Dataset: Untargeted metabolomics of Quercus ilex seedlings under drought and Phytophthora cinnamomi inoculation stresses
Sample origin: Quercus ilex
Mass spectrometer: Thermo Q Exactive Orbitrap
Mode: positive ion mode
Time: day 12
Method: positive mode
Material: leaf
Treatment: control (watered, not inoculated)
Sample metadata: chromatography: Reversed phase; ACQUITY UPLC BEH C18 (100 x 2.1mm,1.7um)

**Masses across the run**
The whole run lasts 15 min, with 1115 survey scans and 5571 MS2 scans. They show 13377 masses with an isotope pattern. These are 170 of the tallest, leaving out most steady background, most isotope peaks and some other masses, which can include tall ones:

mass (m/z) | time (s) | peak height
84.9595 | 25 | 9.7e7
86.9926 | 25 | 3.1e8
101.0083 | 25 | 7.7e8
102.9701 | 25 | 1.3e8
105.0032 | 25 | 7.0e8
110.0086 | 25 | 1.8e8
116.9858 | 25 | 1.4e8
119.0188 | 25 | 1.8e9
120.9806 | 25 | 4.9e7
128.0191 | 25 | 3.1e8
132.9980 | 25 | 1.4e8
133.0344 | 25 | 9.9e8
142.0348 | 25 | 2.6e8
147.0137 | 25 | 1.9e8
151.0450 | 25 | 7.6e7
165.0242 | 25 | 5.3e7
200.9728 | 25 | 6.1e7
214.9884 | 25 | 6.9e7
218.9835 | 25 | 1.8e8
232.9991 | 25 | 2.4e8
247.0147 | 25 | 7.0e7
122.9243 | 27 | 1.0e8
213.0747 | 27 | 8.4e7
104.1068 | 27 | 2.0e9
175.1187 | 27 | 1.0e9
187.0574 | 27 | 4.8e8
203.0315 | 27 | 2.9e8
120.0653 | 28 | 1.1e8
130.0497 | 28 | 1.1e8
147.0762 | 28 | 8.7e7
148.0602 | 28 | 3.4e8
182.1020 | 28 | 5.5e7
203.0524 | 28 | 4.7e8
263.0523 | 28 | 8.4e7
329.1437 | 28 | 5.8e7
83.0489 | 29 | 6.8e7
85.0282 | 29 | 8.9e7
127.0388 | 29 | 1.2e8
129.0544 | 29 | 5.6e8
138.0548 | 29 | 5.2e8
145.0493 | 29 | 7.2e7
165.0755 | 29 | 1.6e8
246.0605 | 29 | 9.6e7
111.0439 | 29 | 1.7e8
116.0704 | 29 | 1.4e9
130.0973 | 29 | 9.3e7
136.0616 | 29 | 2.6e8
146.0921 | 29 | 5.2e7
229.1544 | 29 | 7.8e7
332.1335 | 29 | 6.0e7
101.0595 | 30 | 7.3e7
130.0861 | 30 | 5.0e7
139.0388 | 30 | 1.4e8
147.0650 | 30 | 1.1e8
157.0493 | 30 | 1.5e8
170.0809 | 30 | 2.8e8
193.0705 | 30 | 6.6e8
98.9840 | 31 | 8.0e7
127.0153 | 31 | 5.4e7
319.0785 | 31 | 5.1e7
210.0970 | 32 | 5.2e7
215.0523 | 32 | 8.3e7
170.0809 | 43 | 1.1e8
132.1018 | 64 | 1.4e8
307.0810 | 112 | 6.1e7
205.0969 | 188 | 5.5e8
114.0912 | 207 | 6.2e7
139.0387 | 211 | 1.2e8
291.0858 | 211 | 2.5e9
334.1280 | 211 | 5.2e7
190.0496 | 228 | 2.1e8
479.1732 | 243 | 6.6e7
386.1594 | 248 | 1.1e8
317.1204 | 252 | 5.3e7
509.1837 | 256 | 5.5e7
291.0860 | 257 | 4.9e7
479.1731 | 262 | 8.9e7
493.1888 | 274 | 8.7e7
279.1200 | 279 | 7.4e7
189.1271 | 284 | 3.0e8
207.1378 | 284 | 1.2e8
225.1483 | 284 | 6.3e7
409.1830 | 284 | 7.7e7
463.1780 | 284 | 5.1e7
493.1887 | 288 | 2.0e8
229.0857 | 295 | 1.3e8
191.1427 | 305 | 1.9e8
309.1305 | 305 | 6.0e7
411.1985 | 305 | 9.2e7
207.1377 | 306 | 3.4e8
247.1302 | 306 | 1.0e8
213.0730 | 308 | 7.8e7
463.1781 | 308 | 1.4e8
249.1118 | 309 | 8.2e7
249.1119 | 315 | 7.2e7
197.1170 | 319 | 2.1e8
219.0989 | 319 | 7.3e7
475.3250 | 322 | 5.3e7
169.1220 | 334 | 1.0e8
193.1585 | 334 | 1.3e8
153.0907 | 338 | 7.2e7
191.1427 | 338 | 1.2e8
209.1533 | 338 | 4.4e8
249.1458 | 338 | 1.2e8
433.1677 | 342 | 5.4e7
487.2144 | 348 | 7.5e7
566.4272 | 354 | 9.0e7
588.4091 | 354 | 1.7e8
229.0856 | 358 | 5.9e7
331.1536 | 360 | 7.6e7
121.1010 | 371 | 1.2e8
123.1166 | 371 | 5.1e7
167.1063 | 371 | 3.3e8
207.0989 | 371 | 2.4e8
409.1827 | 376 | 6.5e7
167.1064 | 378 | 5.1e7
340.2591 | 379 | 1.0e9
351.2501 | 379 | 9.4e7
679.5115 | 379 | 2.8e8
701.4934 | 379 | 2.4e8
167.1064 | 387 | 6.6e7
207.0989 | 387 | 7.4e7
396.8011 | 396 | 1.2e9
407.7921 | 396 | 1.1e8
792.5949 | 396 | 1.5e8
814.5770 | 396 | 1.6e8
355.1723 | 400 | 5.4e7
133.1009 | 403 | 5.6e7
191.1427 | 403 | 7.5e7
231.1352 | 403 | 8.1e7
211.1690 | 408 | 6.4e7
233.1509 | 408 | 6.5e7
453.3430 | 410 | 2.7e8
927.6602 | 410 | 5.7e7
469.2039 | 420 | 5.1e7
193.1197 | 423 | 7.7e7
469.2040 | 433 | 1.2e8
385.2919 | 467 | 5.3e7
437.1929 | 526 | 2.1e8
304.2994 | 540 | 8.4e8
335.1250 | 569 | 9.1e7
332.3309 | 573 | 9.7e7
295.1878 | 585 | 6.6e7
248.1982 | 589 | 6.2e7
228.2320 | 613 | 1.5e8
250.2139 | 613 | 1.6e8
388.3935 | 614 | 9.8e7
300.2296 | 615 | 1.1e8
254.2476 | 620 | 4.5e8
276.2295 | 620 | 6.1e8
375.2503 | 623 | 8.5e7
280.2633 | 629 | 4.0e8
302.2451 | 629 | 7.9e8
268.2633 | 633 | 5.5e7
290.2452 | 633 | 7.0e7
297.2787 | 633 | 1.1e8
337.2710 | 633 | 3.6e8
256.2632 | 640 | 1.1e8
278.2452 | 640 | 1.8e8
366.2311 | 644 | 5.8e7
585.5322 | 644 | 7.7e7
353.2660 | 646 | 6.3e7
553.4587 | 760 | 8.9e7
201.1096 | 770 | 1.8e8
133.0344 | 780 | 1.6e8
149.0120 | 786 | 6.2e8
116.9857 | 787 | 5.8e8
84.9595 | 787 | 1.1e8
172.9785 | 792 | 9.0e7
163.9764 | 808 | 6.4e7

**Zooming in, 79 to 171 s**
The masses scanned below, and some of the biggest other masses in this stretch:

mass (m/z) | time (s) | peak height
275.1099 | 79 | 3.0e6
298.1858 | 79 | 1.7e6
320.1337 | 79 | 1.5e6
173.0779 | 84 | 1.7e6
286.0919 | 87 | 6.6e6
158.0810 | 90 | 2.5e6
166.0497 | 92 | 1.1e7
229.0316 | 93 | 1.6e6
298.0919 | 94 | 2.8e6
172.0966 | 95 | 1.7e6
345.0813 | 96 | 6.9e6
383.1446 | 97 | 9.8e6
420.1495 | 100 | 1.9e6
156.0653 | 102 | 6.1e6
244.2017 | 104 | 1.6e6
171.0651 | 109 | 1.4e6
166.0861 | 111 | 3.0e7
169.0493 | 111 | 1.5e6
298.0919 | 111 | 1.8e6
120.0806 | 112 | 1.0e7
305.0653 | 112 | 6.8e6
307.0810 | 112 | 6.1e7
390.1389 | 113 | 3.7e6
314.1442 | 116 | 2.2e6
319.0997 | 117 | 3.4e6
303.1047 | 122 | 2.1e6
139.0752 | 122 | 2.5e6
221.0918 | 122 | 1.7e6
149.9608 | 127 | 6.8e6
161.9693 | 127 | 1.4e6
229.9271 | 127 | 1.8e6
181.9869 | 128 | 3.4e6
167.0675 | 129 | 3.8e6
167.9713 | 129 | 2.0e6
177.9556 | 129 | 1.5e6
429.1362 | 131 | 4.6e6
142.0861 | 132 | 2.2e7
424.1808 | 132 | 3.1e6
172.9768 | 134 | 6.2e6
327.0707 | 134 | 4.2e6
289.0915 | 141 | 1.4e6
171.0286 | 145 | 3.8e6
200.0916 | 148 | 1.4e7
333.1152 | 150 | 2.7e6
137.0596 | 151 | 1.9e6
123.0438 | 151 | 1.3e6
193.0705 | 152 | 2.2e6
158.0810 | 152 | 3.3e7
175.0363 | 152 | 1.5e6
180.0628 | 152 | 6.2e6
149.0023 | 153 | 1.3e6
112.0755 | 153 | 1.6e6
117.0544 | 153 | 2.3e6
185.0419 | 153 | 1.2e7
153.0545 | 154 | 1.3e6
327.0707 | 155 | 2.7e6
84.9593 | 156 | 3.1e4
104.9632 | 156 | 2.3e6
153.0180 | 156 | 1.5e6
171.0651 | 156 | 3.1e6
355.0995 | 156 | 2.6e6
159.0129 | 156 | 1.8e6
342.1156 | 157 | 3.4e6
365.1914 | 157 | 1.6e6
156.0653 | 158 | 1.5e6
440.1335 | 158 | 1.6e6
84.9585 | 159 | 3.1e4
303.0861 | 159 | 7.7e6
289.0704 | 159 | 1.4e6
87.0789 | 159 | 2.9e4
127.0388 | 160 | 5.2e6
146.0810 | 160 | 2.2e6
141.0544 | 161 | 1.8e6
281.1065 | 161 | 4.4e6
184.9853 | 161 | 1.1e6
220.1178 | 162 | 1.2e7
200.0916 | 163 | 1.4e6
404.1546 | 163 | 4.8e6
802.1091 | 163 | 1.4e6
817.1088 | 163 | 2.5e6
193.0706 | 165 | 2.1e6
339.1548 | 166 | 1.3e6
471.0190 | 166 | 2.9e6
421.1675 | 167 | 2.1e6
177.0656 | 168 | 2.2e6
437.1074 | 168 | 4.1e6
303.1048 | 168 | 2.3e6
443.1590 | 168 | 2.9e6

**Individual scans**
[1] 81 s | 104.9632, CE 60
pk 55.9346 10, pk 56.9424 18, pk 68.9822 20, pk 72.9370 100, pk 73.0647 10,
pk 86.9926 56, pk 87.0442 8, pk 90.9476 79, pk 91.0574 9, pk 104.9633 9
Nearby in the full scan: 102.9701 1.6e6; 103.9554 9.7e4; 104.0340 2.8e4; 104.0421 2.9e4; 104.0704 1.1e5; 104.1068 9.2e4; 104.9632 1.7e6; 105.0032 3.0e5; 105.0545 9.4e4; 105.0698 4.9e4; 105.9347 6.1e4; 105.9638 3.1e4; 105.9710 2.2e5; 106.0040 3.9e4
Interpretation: Likely inorganic or metal-containing ion. Confidence 0.80.

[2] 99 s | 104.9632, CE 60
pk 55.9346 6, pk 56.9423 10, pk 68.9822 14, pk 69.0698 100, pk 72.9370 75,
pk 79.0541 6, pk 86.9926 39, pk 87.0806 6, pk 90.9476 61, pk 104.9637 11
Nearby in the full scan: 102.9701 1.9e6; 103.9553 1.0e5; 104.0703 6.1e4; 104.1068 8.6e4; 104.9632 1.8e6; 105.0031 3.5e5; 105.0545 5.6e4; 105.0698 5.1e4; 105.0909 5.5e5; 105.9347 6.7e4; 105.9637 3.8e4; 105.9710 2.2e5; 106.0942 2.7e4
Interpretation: Likely inorganic or metal-containing ion. Confidence 0.80.

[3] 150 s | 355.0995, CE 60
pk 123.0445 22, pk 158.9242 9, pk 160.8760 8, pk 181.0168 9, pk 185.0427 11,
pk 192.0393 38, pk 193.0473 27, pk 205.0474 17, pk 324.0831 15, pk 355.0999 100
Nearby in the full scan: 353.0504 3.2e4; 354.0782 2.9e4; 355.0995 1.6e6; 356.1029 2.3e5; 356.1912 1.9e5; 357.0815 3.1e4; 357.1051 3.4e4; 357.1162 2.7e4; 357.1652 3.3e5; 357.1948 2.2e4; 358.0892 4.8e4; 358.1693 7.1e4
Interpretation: Best ion formula, uncertain: C14H20NaO9+. Confidence 0.77. Class: Organooxygen compounds.
Possible structures for C14H20O9 [M+Na]+ (probability):
- COc1ccc(O)c(OC2OC(CO)C(O)C(O)C2O)c1OC (22%)
- Leonuriside A, COc1cc(O)cc(OC)c1OC1OC(CO)C(O)C(O)C1O (11%)
- Koaburaside, COc1cc(OC2OC(CO)C(O)C(O)C2O)cc(OC)c1O (5%)
- COc1c(OC2OC(CO)C(O)C(O)C2O)ccc(CO)c1O (4%)
- other (58%)
Fragment ions:
- 355.0999 = C14H20NaO9+ precursor
- 205.0474 = C9H10NaO4+ loss of C5H10O5
- 193.0473 = C8H10NaO4+ loss of C6H10O5
- 192.0393 = C8H9NaO4+•
- 185.0427 = C6H10NaO5+ loss of C8H10O4
- 123.0445 = C7H7O2+

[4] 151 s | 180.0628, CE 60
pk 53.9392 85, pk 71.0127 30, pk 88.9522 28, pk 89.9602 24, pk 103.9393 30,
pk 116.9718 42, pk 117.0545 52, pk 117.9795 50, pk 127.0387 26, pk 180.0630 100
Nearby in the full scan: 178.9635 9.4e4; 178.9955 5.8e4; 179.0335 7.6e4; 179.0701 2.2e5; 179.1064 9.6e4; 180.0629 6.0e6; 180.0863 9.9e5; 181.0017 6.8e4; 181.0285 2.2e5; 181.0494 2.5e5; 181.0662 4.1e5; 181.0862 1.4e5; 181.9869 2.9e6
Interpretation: Low-mass fragments fit 127.0387 C6H7O3+, 117.0545 C5H9O3+, 71.0127 C3H3O2+. No confident formula. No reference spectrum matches.

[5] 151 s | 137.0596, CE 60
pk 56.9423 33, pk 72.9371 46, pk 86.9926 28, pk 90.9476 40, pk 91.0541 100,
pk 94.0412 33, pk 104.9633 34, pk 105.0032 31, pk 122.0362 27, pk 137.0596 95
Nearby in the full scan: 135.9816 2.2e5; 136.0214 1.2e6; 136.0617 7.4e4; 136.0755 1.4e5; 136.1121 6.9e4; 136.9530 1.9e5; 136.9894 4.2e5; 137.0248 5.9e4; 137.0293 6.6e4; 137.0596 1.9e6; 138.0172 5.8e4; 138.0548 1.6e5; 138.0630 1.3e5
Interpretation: Composition C8H9O2+; not identified further.

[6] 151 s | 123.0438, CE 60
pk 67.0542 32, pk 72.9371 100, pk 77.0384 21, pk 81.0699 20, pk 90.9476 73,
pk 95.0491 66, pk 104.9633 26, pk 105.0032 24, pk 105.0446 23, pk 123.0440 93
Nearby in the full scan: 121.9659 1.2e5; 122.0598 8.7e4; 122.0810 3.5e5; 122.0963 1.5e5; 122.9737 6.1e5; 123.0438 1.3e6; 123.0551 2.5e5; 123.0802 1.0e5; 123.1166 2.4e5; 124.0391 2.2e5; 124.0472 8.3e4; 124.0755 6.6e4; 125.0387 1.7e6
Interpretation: Ion C7H7O2+, likely [M+H]+ of C7H6O2; structure open. Some main peaks are unassigned, so the spectrum may be mixed.

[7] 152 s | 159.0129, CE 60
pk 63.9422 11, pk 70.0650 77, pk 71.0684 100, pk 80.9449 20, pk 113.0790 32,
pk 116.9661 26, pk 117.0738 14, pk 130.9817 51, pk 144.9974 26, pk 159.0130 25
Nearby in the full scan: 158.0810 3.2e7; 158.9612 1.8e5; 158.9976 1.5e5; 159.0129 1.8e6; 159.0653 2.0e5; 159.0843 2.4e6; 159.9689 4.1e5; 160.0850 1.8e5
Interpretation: Likely inorganic or metal-containing ion. Confidence 0.80. The spectrum may be mixed.

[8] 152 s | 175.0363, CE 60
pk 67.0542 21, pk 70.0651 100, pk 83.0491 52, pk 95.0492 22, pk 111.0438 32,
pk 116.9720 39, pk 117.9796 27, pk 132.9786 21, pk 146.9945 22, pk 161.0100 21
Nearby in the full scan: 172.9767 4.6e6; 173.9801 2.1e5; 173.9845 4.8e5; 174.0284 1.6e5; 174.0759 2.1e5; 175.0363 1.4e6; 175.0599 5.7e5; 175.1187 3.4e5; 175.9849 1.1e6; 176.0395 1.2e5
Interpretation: Low-mass fragments fit 111.0438 C6H7O2+, 95.0492 C6H7O+, 83.0491 C5H7O+, 70.0651 C4H8N+, 67.0542 C5H7+. No confident formula. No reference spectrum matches. The spectrum may be mixed.

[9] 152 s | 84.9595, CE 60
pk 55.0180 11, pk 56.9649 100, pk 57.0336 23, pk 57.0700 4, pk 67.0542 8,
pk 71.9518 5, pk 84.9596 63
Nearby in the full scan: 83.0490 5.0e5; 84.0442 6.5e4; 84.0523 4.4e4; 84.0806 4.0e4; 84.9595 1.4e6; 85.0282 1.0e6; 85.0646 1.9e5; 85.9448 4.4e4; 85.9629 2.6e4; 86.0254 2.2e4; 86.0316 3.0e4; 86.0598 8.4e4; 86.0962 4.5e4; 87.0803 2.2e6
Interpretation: Likely inorganic or metal-containing ion. Confidence 0.80.

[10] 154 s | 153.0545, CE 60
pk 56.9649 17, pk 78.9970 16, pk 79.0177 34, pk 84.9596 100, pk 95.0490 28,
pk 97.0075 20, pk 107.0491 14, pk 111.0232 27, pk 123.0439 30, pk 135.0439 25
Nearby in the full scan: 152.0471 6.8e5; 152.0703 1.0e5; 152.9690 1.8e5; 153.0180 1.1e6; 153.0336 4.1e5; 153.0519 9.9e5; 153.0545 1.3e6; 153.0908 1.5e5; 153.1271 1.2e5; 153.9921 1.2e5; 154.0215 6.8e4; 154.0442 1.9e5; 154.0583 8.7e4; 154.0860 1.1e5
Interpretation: Composition C8H9O3+; not identified further. The spectrum may be mixed.

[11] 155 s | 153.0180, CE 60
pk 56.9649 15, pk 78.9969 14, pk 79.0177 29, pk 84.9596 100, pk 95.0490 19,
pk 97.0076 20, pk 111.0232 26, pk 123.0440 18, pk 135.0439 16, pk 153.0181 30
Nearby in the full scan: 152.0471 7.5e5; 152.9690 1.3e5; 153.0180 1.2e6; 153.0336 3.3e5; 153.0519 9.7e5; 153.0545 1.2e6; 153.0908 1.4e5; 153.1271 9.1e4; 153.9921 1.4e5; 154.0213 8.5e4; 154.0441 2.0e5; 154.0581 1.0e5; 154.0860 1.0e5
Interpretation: Composition C7H5O4+; not identified further. Some main peaks are unassigned, so the spectrum may be mixed. The spectrum may be mixed.

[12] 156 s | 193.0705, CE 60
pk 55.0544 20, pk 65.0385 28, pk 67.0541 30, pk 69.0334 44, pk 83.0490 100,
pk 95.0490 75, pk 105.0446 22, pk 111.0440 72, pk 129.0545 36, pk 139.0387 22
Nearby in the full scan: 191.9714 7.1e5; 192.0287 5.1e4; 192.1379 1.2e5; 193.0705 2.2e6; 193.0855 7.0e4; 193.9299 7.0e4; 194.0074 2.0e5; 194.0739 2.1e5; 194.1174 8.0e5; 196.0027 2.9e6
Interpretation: Putatively Quinic acid (C7H12O6, [M+H]+): O=C(O)C1(O)CC(O)C(O)C(O)C1. Belongs to Organooxygen compounds.
Fragment ions:
- 139.0387 = C7H7O3+ loss of 3 H2O
- 129.0545 = C6H9O3+ loss of CH2O2 + H2O
- 111.0440 = C6H7O2+
- 95.0490 = C6H7O+
- 83.0490 = C5H7O+ loss of C2H6O5
- 69.0334 = C4H5O+ loss of C3H8O5
- 67.0541 = C5H7+ loss of C2H6O6
- 65.0385 = C5H5+
- 55.0544 = C4H7+ loss of C3H6O6

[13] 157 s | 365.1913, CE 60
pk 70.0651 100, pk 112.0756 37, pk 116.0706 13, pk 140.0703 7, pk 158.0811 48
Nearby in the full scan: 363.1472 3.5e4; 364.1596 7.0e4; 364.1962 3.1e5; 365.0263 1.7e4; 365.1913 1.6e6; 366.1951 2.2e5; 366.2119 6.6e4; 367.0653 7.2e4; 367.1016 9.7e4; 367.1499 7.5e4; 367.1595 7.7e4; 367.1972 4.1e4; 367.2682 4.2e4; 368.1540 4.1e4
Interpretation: Best ion formula, uncertain: C15H29N2O8+. Confidence 0.82.
Fragment ions:
- 158.0811 = C7H12NO3+
- 140.0703 = C7H10NO2+
- 116.0706 = C5H10NO2+
- 112.0756 = C6H10NO+
- 70.0651 = C4H8N+

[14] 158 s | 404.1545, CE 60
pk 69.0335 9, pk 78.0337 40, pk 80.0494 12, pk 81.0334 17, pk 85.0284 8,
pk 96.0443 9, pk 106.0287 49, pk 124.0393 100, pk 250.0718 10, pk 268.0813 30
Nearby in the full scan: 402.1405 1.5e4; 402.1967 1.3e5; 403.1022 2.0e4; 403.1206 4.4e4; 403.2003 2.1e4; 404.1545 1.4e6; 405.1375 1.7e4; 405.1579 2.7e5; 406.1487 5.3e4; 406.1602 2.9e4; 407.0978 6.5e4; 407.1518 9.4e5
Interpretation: Composition C17H26NO10+; not identified further. Confidence 0.98.
Fragment ions:
- 268.0813 = C12H14NO6+ loss of C5H12O4
- 124.0393 = C6H6NO2+
- 106.0287 = C6H4NO+
- 96.0443 = C5H6NO+
- 85.0284 = C4H5O2+
- 81.0334 = C5H5O+
- 80.0494 = C5H6N+
- 78.0337 = C5H4N+
- 69.0335 = C4H5O+

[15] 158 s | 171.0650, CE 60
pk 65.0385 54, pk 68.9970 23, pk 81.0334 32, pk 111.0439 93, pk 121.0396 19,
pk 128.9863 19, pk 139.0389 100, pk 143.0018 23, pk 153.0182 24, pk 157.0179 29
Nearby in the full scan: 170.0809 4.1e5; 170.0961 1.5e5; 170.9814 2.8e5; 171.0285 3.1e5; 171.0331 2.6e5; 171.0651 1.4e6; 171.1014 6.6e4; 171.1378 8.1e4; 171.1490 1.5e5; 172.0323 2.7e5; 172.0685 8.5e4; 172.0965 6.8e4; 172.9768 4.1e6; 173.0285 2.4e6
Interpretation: Ion C8H11O4+, likely [M+H]+ of C8H10O4; structure open. Confidence 0.99.
Fragment ions:
- 139.0389 = C7H7O3+ loss of CH4O
- 111.0439 = C6H7O2+ loss of C2H4O2
- 81.0334 = C5H5O+ loss of C3H6O3
- 68.9970 = C3HO2+ loss of C5H10O2
- 65.0385 = C5H5+ loss of C3H6O4

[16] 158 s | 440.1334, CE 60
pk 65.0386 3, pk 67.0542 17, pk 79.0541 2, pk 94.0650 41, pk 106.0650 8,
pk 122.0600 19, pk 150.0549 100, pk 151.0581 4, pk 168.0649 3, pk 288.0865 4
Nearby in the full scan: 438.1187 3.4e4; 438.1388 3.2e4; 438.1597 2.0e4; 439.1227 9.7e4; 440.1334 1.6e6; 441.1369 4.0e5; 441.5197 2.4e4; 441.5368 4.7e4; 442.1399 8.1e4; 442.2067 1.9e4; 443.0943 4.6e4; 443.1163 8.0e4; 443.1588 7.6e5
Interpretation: Level 4: C23H22NO8+.
Fragment ions:
- 150.0549 = C8H8NO2+
- 122.0600 = C7H8NO+
- 106.0650 = C7H8N+
- 94.0650 = C6H8N+
- 67.0542 = C5H7+

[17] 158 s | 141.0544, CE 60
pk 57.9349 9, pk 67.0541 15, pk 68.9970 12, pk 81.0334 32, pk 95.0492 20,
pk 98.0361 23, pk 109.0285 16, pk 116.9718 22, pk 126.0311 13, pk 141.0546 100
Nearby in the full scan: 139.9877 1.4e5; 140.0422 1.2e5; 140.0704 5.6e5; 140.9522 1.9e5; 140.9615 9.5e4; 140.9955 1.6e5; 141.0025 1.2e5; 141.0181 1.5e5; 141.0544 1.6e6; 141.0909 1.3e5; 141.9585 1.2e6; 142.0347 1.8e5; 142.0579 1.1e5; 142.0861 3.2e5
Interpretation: Ion C7H9O3+, likely [M+H]+ of C7H8O3; structure open. Confidence 0.77.
Fragment ions:
- 141.0546 = C7H9O3+ precursor
- 126.0311 = C6H6O3+•
- 109.0285 = C6H5O2+ loss of CH4O
- 95.0492 = C6H7O+ loss of CH2O2
- 81.0334 = C5H5O+ loss of C2H4O2
- 68.9970 = C3HO2+ loss of C4H8O
- 67.0541 = C5H7+ loss of C2H2O3

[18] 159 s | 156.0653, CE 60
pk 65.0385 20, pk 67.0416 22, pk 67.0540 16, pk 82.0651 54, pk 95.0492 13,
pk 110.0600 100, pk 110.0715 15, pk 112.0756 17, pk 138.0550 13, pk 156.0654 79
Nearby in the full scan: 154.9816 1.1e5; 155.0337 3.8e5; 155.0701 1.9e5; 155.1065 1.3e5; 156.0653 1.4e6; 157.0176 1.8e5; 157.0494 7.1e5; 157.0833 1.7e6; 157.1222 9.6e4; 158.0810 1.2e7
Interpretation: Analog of ACPD (NC1(C(=O)O)CCC(C(=O)O)C1); mass difference -18.0106, -H2O. Ion formula C7H10NO3+. The link is tentative.
Fragment ions:
- 156.0654 = C7H10NO3+ precursor
- 138.0550 = C7H8NO2+ loss of H2O
- 110.0600 = C6H8NO+ loss of CH2O2
- 82.0651 = C5H8N+ loss of C2H2O3
- 67.0540 = C5H7+ loss of C2H3NO3
- 65.0385 = C5H5+ loss of C2H5NO3

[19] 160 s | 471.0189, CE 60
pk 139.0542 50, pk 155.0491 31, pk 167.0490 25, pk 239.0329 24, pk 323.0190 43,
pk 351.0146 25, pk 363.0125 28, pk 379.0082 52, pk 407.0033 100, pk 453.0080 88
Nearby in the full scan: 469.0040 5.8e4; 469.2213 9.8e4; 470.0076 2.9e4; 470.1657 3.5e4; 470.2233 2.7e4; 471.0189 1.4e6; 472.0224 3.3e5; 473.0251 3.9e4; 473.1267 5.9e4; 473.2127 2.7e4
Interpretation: Ion C21H11O13+, likely [M+H]+ of C21H10O13; structure open. Confidence 0.94.
Possible structures for C21H10O13 [M+H]+ (probability):
- Flavogallonic acid, O=C(O)c1cc(O)c(O)c(O)c1-c1c(O)c(O)c2oc(=O)c3cc(O)c(O)c4oc(=O)c1c2c43 (37%)
- O=C(O)c1c2c(cc3oc(=O)c4c(O)c(O)c(O)c(O)c4c13)oc(=O)c1cc(O)c(O)c(O)c12 (in silico) (3%)
- other (60%)

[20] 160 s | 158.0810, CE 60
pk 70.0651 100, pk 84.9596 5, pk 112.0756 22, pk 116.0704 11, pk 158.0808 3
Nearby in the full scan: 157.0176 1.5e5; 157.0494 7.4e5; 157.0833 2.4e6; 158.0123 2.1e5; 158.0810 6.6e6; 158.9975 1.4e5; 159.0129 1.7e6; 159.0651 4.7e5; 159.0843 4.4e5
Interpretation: Composition C7H12NO3+; not identified further. Confidence 1.00. Class: Carboxylic acids and derivatives.
Fragment ions:
- 158.0808 = C7H12NO3+ precursor
- 116.0704 = C5H10NO2+ loss of C2H2O
- 112.0756 = C6H10NO+ loss of CH2O2
- 70.0651 = C4H8N+ loss of C3H4O3

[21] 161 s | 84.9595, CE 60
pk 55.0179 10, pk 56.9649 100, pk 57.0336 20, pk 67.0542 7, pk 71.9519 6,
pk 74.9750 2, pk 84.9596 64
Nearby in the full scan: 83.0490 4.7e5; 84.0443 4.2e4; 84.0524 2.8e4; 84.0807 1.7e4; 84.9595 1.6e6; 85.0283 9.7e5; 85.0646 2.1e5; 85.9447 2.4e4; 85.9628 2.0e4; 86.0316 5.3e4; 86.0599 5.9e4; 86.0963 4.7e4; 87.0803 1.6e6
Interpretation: Likely inorganic or metal-containing ion. Confidence 0.80.

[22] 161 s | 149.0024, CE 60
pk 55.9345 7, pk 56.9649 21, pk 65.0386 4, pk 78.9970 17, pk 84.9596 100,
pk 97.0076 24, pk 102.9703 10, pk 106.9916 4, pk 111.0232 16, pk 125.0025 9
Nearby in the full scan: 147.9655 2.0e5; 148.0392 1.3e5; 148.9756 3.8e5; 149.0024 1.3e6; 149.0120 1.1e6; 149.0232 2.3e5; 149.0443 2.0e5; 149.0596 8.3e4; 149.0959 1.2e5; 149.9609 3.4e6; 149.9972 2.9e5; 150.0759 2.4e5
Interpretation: Probably not a sample metabolite as such: calcium adduct ion, CaC5H5N2O+. Confidence 0.70. The spectrum may be mixed.

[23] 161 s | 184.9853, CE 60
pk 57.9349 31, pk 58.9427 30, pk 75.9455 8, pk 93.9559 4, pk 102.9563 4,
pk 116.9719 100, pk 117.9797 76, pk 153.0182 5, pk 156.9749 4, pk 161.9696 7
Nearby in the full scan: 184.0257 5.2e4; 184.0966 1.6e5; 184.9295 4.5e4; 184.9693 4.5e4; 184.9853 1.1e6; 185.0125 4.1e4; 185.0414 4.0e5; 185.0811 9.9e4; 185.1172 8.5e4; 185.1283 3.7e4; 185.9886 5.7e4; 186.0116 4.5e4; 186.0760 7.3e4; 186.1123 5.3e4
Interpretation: Likely inorganic or metal-containing ion. Confidence 0.80.

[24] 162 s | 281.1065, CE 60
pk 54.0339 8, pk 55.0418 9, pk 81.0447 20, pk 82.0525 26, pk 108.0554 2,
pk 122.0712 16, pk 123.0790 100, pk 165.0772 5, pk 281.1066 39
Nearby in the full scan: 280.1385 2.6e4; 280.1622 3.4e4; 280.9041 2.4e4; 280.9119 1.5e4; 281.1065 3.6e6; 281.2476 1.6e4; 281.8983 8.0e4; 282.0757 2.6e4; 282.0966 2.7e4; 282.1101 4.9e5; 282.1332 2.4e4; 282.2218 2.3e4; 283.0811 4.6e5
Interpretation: Ion C12H17N4O2S+, likely [M+H]+ of C12H16N4O2S; structure open. Confidence 0.73.
Possible structures for C12H16N4O2S [M+H]+ (probability):
- Cc1ncc(Cn2c(C)c(CCO)sc2=O)c(N)n1 (50%)
- other (50%)
Fragment ions:
- 281.1066 = C12H17N4O2S+ precursor
- 165.0772 = C7H9N4O+ loss of C5H8OS
- 123.0790 = C6H9N3+•
- 122.0712 = C6H8N3+ loss of C6H9NO2S
- 81.0447 = C4H5N2+
- 54.0339 = C3H4N+

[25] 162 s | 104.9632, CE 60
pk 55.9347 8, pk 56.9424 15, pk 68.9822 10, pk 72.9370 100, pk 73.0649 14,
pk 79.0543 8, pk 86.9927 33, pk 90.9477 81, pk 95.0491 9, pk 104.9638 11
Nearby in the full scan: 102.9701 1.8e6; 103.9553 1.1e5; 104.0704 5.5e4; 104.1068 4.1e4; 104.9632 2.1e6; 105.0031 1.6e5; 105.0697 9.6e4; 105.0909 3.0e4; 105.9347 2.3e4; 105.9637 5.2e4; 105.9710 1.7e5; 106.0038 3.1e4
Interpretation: Likely inorganic or metal-containing ion. Confidence 0.80.

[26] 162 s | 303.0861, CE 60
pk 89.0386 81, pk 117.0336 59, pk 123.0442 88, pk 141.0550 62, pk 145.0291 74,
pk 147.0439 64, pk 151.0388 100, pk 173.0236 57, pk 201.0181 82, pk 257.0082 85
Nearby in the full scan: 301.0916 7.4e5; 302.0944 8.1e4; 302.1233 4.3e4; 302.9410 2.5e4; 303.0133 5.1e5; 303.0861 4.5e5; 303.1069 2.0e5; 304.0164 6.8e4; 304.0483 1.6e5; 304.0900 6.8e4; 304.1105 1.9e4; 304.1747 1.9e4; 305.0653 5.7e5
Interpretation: Best ion formula, uncertain: C16H15O6+. Confidence 0.83. The spectrum may be mixed.
Fragment ions:
- 151.0388 = C8H7O3+ loss of C8H8O3
- 147.0439 = C9H7O2+ loss of C7H8O4
- 145.0291 = C9H5O2+ loss of C7H10O4
- 141.0550 = C7H9O3+ loss of C9H6O3
- 123.0442 = C7H7O2+ loss of C9H8O4
- 117.0336 = C8H5O+ loss of C8H10O5
- 89.0386 = C7H5+

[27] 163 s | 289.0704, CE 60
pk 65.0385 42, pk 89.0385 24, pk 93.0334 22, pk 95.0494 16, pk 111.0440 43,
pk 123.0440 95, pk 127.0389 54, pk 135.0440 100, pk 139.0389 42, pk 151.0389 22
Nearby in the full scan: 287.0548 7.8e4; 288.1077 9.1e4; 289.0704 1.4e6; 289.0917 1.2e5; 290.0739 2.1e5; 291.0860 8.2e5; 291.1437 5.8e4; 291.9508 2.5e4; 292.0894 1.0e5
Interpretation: Ion C15H13O6+, likely [M+H]+ of C15H12O6; structure open. Confidence 0.92.
Possible structures for C15H12O6 [M+H]+ (probability):
- 2-(3,4-dihydroxyphenyl)-2H-chromene-3,5,7-triol, OC1=Cc2c(O)cc(O)cc2OC1c1ccc(O)c(O)c1 (12%)
- Oc1ccc2c(c1)OC1c3c(O)cc(O)cc3OC2C1O (6%)
- 2-(2,6-dihydroxyphenyl)-5,7-dihydroxy-4H-chromen-3-one, O=C1Cc2c(O)cc(O)cc2OC1c1c(O)cccc1O (5%)
- other (77%)
Fragment ions:
- 151.0389 = C8H7O3+ loss of C7H6O3
- 139.0389 = C7H7O3+ loss of C8H6O3
- 135.0440 = C8H7O2+ loss of C7H6O4
- 127.0389 = C6H7O3+ loss of C9H6O3
- 123.0440 = C7H7O2+ loss of C8H6O4
- 111.0440 = C6H7O2+ loss of C9H6O4
- 95.0494 = C6H7O+ loss of C9H6O5
- 93.0334 = C6H5O+ loss of C9H8O5
- 89.0385 = C7H5+
- 65.0385 = C5H5+

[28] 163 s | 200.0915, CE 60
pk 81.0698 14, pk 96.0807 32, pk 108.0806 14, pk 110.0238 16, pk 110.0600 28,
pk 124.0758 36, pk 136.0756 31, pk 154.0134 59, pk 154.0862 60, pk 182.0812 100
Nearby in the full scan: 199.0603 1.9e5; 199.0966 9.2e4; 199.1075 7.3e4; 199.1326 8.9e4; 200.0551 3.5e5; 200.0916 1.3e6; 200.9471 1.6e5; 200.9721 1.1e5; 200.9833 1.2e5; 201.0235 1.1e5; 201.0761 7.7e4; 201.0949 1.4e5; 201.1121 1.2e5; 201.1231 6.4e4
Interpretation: Ion C9H14NO4+, likely [M+H]+ of C9H13NO4; structure open. Confidence 0.78.
Fragment ions:
- 182.0812 = C9H12NO3+ loss of H2O
- 154.0862 = C8H12NO2+ loss of CH2O2
- 136.0756 = C8H10NO+ loss of CH2O2 + H2O
- 124.0758 = C7H10NO+ loss of C2H4O3
- 110.0600 = C6H8NO+ loss of C3H6O3
- 110.0238 = C5H4NO2+ loss of C4H10O2
- 108.0806 = C7H10N+ loss of C2H4O4
- 96.0807 = C6H10N+ loss of C3H4O4
- 81.0698 = C6H9+ loss of C3H5NO4

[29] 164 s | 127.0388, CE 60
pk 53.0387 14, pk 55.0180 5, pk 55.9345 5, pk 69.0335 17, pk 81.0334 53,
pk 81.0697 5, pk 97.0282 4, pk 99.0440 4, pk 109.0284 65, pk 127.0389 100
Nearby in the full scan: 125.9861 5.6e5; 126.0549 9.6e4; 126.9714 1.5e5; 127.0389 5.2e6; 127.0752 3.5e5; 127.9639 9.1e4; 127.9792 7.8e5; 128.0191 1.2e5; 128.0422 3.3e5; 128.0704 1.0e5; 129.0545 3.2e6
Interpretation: Composition C6H7O3+; not identified further. Confidence 1.00. Class: Organooxygen compounds.
Fragment ions:
- 127.0389 = C6H7O3+ precursor
- 109.0284 = C6H5O2+ loss of H2O
- 99.0440 = C5H7O2+ loss of CO
- 97.0282 = C5H5O2+ loss of CH2O
- 81.0334 = C5H5O+ loss of CH2O2
- 69.0335 = C4H5O+ loss of C2H2O2
- 55.0180 = C3H3O+ loss of C3H4O2
- 53.0387 = C4H5+ loss of C2H2O3

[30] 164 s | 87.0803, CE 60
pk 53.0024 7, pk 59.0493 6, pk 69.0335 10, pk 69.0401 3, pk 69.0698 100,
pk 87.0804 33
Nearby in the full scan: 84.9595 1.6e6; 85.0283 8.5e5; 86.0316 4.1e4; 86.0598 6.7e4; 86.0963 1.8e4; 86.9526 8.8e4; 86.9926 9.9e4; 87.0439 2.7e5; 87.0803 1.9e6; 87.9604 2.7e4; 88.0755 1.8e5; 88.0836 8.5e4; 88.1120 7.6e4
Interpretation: Ion C5H11O+, likely [M+H]+ of C5H10O; structure open. Confidence 0.99.
Possible structures for C5H10O [M+H]+ (probability):
- Cyclopentanol, OC1CCCC1 (25%)
- 2-Methyltetrahydrofuran, CC1CCCO1 (5%)
- Isoprenol, C=C(C)CCO (4%)
- Tetrahydropyran, C1CCOCC1 (3%)
- other (63%)
Fragment ions:
- 87.0804 = C5H11O+ precursor
- 69.0698 = C5H9+ loss of H2O
- 59.0493 = C3H7O+ loss of C2H4

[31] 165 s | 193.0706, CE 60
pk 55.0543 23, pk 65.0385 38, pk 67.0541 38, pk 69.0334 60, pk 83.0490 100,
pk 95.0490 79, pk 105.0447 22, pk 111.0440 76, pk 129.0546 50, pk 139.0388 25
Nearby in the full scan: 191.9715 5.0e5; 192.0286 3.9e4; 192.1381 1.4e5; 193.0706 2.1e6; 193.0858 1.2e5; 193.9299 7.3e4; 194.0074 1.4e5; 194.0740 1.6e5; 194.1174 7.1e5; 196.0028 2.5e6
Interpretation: [M+H]+, C7H12O6, O=C(O)C1(O)CC(O)C(O)C(O)C1, Quinic acid [level 2]. Class: Organic oxygen compounds > Organooxygen compounds.
Fragment ions:
- 139.0388 = C7H7O3+ loss of 3 H2O
- 129.0546 = C6H9O3+ loss of CH2O2 + H2O
- 111.0440 = C6H7O2+
- 95.0490 = C6H7O+
- 83.0490 = C5H7O+ loss of C2H6O5
- 69.0334 = C4H5O+ loss of C3H8O5
- 67.0541 = C5H7+ loss of C2H6O6
- 65.0385 = C5H5+
- 55.0543 = C4H7+ loss of C3H6O6

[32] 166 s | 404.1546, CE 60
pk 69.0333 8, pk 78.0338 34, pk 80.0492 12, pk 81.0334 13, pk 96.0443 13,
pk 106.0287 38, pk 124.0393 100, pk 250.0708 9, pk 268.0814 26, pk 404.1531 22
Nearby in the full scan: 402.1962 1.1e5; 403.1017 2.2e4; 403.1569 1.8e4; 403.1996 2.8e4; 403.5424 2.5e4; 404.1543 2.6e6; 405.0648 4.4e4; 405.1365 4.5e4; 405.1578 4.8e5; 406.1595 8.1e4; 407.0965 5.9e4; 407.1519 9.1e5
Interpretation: Composition C17H26NO10+; not identified further. Confidence 0.98.
Fragment ions:
- 404.1531 = C17H26NO10+ precursor
- 268.0814 = C12H14NO6+ loss of C5H12O4
- 124.0393 = C6H6NO2+
- 106.0287 = C6H4NO+
- 96.0443 = C5H6NO+
- 81.0334 = C5H5O+
- 80.0492 = C5H6N+
- 78.0338 = C5H4N+
- 69.0333 = C4H5O+

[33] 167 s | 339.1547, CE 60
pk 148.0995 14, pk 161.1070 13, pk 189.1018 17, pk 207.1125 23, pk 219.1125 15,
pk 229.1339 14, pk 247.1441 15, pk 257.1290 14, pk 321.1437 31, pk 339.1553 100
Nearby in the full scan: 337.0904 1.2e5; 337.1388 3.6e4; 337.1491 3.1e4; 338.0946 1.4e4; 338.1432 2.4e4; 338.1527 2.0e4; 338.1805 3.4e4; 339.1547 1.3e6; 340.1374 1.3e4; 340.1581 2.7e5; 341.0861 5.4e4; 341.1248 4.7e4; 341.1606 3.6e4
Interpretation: Best ion formula, uncertain: C16H23N2O6+. Confidence 0.79.
Fragment ions:
- 339.1553 = C16H23N2O6+ precursor
- 321.1437 = C16H21N2O5+ loss of H2O
- 257.1290 = C15H17N2O2+
- 247.1441 = C14H19N2O2+ loss of C2H4O4
- 229.1339 = C14H17N2O+ loss of C2H6O5
- 219.1125 = C12H15N2O2+ loss of C4H8O4
- 207.1125 = C11H15N2O2+ loss of C5H8O4
- 189.1018 = C11H13N2O+ loss of C5H10O5
- 161.1070 = C10H13N2+ loss of C6H10O6
- 148.0995 = C9H12N2+•

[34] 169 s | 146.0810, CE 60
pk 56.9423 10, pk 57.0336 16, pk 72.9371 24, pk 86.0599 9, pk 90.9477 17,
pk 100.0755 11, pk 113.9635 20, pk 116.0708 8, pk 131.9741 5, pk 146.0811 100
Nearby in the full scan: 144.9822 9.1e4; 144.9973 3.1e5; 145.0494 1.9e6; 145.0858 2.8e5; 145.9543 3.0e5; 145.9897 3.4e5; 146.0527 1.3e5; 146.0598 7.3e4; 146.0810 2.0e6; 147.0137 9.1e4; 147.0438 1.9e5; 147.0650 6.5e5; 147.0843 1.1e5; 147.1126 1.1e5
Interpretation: Best ion formula, uncertain: C6H12NO3+.

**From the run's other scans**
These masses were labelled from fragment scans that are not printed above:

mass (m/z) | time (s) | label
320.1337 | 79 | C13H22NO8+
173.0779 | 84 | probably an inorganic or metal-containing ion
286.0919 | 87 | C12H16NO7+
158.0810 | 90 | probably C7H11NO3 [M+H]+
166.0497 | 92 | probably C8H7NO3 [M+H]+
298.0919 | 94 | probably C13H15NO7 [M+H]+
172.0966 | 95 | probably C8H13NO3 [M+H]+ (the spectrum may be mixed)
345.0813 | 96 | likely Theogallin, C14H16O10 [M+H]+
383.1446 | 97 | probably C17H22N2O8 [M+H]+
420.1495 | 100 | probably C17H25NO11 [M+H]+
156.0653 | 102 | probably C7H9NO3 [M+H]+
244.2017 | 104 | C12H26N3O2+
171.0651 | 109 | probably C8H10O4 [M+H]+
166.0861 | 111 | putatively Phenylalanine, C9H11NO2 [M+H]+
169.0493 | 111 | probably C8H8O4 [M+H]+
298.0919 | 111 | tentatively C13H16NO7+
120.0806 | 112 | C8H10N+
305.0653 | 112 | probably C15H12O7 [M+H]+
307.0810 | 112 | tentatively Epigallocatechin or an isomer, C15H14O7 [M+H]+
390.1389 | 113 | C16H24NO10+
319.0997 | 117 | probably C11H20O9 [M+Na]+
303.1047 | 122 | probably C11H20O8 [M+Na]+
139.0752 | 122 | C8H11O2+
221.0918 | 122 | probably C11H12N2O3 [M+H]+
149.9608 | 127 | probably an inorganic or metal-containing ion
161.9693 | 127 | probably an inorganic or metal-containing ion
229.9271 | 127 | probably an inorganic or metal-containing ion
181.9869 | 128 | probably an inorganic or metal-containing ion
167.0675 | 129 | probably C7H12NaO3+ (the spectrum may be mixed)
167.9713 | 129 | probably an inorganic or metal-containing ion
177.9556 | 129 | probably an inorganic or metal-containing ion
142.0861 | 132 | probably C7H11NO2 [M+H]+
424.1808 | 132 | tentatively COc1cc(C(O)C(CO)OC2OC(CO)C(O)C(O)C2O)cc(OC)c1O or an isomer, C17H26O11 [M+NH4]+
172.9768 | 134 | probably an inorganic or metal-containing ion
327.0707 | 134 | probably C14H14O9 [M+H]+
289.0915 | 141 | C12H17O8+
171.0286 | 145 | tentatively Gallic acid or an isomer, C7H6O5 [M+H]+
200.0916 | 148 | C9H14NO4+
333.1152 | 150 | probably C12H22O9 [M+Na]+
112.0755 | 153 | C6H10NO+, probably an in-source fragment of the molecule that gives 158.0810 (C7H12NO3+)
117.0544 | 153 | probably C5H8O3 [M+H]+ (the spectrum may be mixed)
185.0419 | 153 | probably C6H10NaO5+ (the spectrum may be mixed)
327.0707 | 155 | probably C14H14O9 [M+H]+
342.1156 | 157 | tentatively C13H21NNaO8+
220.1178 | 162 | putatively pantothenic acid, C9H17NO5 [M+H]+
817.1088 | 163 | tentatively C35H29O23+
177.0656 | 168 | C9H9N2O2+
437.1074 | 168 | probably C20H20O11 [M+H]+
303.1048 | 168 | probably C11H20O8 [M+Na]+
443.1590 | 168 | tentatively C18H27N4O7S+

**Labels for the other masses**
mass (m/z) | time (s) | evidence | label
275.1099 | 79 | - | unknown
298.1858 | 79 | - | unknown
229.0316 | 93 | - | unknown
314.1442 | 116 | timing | probably [M+NH4]+ of the molecule that gives 319.0997 (C11H20O9)
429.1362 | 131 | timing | probably [M+Na]+ of the molecule that gives 424.1808 (C17H26O11)
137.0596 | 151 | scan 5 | probably C8H9O2+
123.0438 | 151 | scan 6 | probably C7H6O2 [M+H]+ (the spectrum may be mixed)
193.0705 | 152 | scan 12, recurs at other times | putatively Quinic acid, C7H12O6 [M+H]+ (perhaps background, or a peak's tail)
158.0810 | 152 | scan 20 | C7H12NO3+
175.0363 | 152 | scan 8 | unknown
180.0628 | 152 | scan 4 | unknown
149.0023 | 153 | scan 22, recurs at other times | probably a calcium adduct ion (perhaps background, or a peak's tail)
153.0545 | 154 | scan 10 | probably C8H9O3+ (the spectrum may be mixed)
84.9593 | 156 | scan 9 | probably an inorganic or metal-containing ion
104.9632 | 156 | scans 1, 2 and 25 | probably an inorganic or metal-containing ion
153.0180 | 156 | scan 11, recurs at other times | probably C7H5O4+ (the spectrum may be mixed) (perhaps background, or a peak's tail)
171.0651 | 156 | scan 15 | probably C8H10O4 [M+H]+
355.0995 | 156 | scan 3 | tentatively C14H20NaO9+
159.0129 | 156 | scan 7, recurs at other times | probably an inorganic or metal-containing ion (perhaps background, or a peak's tail)
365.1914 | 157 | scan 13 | tentatively C15H29N2O8+
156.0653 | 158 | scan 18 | C7H10NO3+
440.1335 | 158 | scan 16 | C23H22NO8+
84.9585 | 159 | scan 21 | probably an inorganic or metal-containing ion
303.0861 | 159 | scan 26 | tentatively C16H15O6+ (the spectrum may be mixed)
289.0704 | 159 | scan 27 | probably C15H12O6 [M+H]+
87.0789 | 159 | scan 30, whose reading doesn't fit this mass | unknown
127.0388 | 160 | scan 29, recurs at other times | C6H7O3+ (perhaps background, or a peak's tail)
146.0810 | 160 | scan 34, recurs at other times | tentatively C6H12NO3+ (perhaps background, or a peak's tail)
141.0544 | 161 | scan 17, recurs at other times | probably C7H8O3 [M+H]+ (perhaps background, or a peak's tail)
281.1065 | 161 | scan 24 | probably C12H16N4O2S [M+H]+
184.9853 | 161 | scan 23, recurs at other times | probably an inorganic or metal-containing ion (perhaps background, or a peak's tail)
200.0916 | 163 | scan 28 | probably C9H13NO4 [M+H]+
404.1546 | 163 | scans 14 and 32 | C17H26NO10+
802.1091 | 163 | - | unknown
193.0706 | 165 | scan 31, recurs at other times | putatively Quinic acid, C7H12O6 [M+H]+ (perhaps background, or a peak's tail)
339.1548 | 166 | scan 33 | tentatively C16H23N2O6+
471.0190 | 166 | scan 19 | probably C21H10O13 [M+H]+
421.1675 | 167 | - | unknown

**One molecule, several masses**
- At 117 s, 2 masses probably come from one molecule, C11H20O9: 319.0997 [M+Na]+ and 314.1442 [M+NH4]+.
- At 132 s, 2 masses probably come from one molecule, tentatively COc1cc(C(O)C(CO)OC2OC(CO)C(O)C(O)C2O)cc(OC)c1O or an isomer (C17H26O11): 424.1808 [M+NH4]+ and 429.1362 [M+Na]+.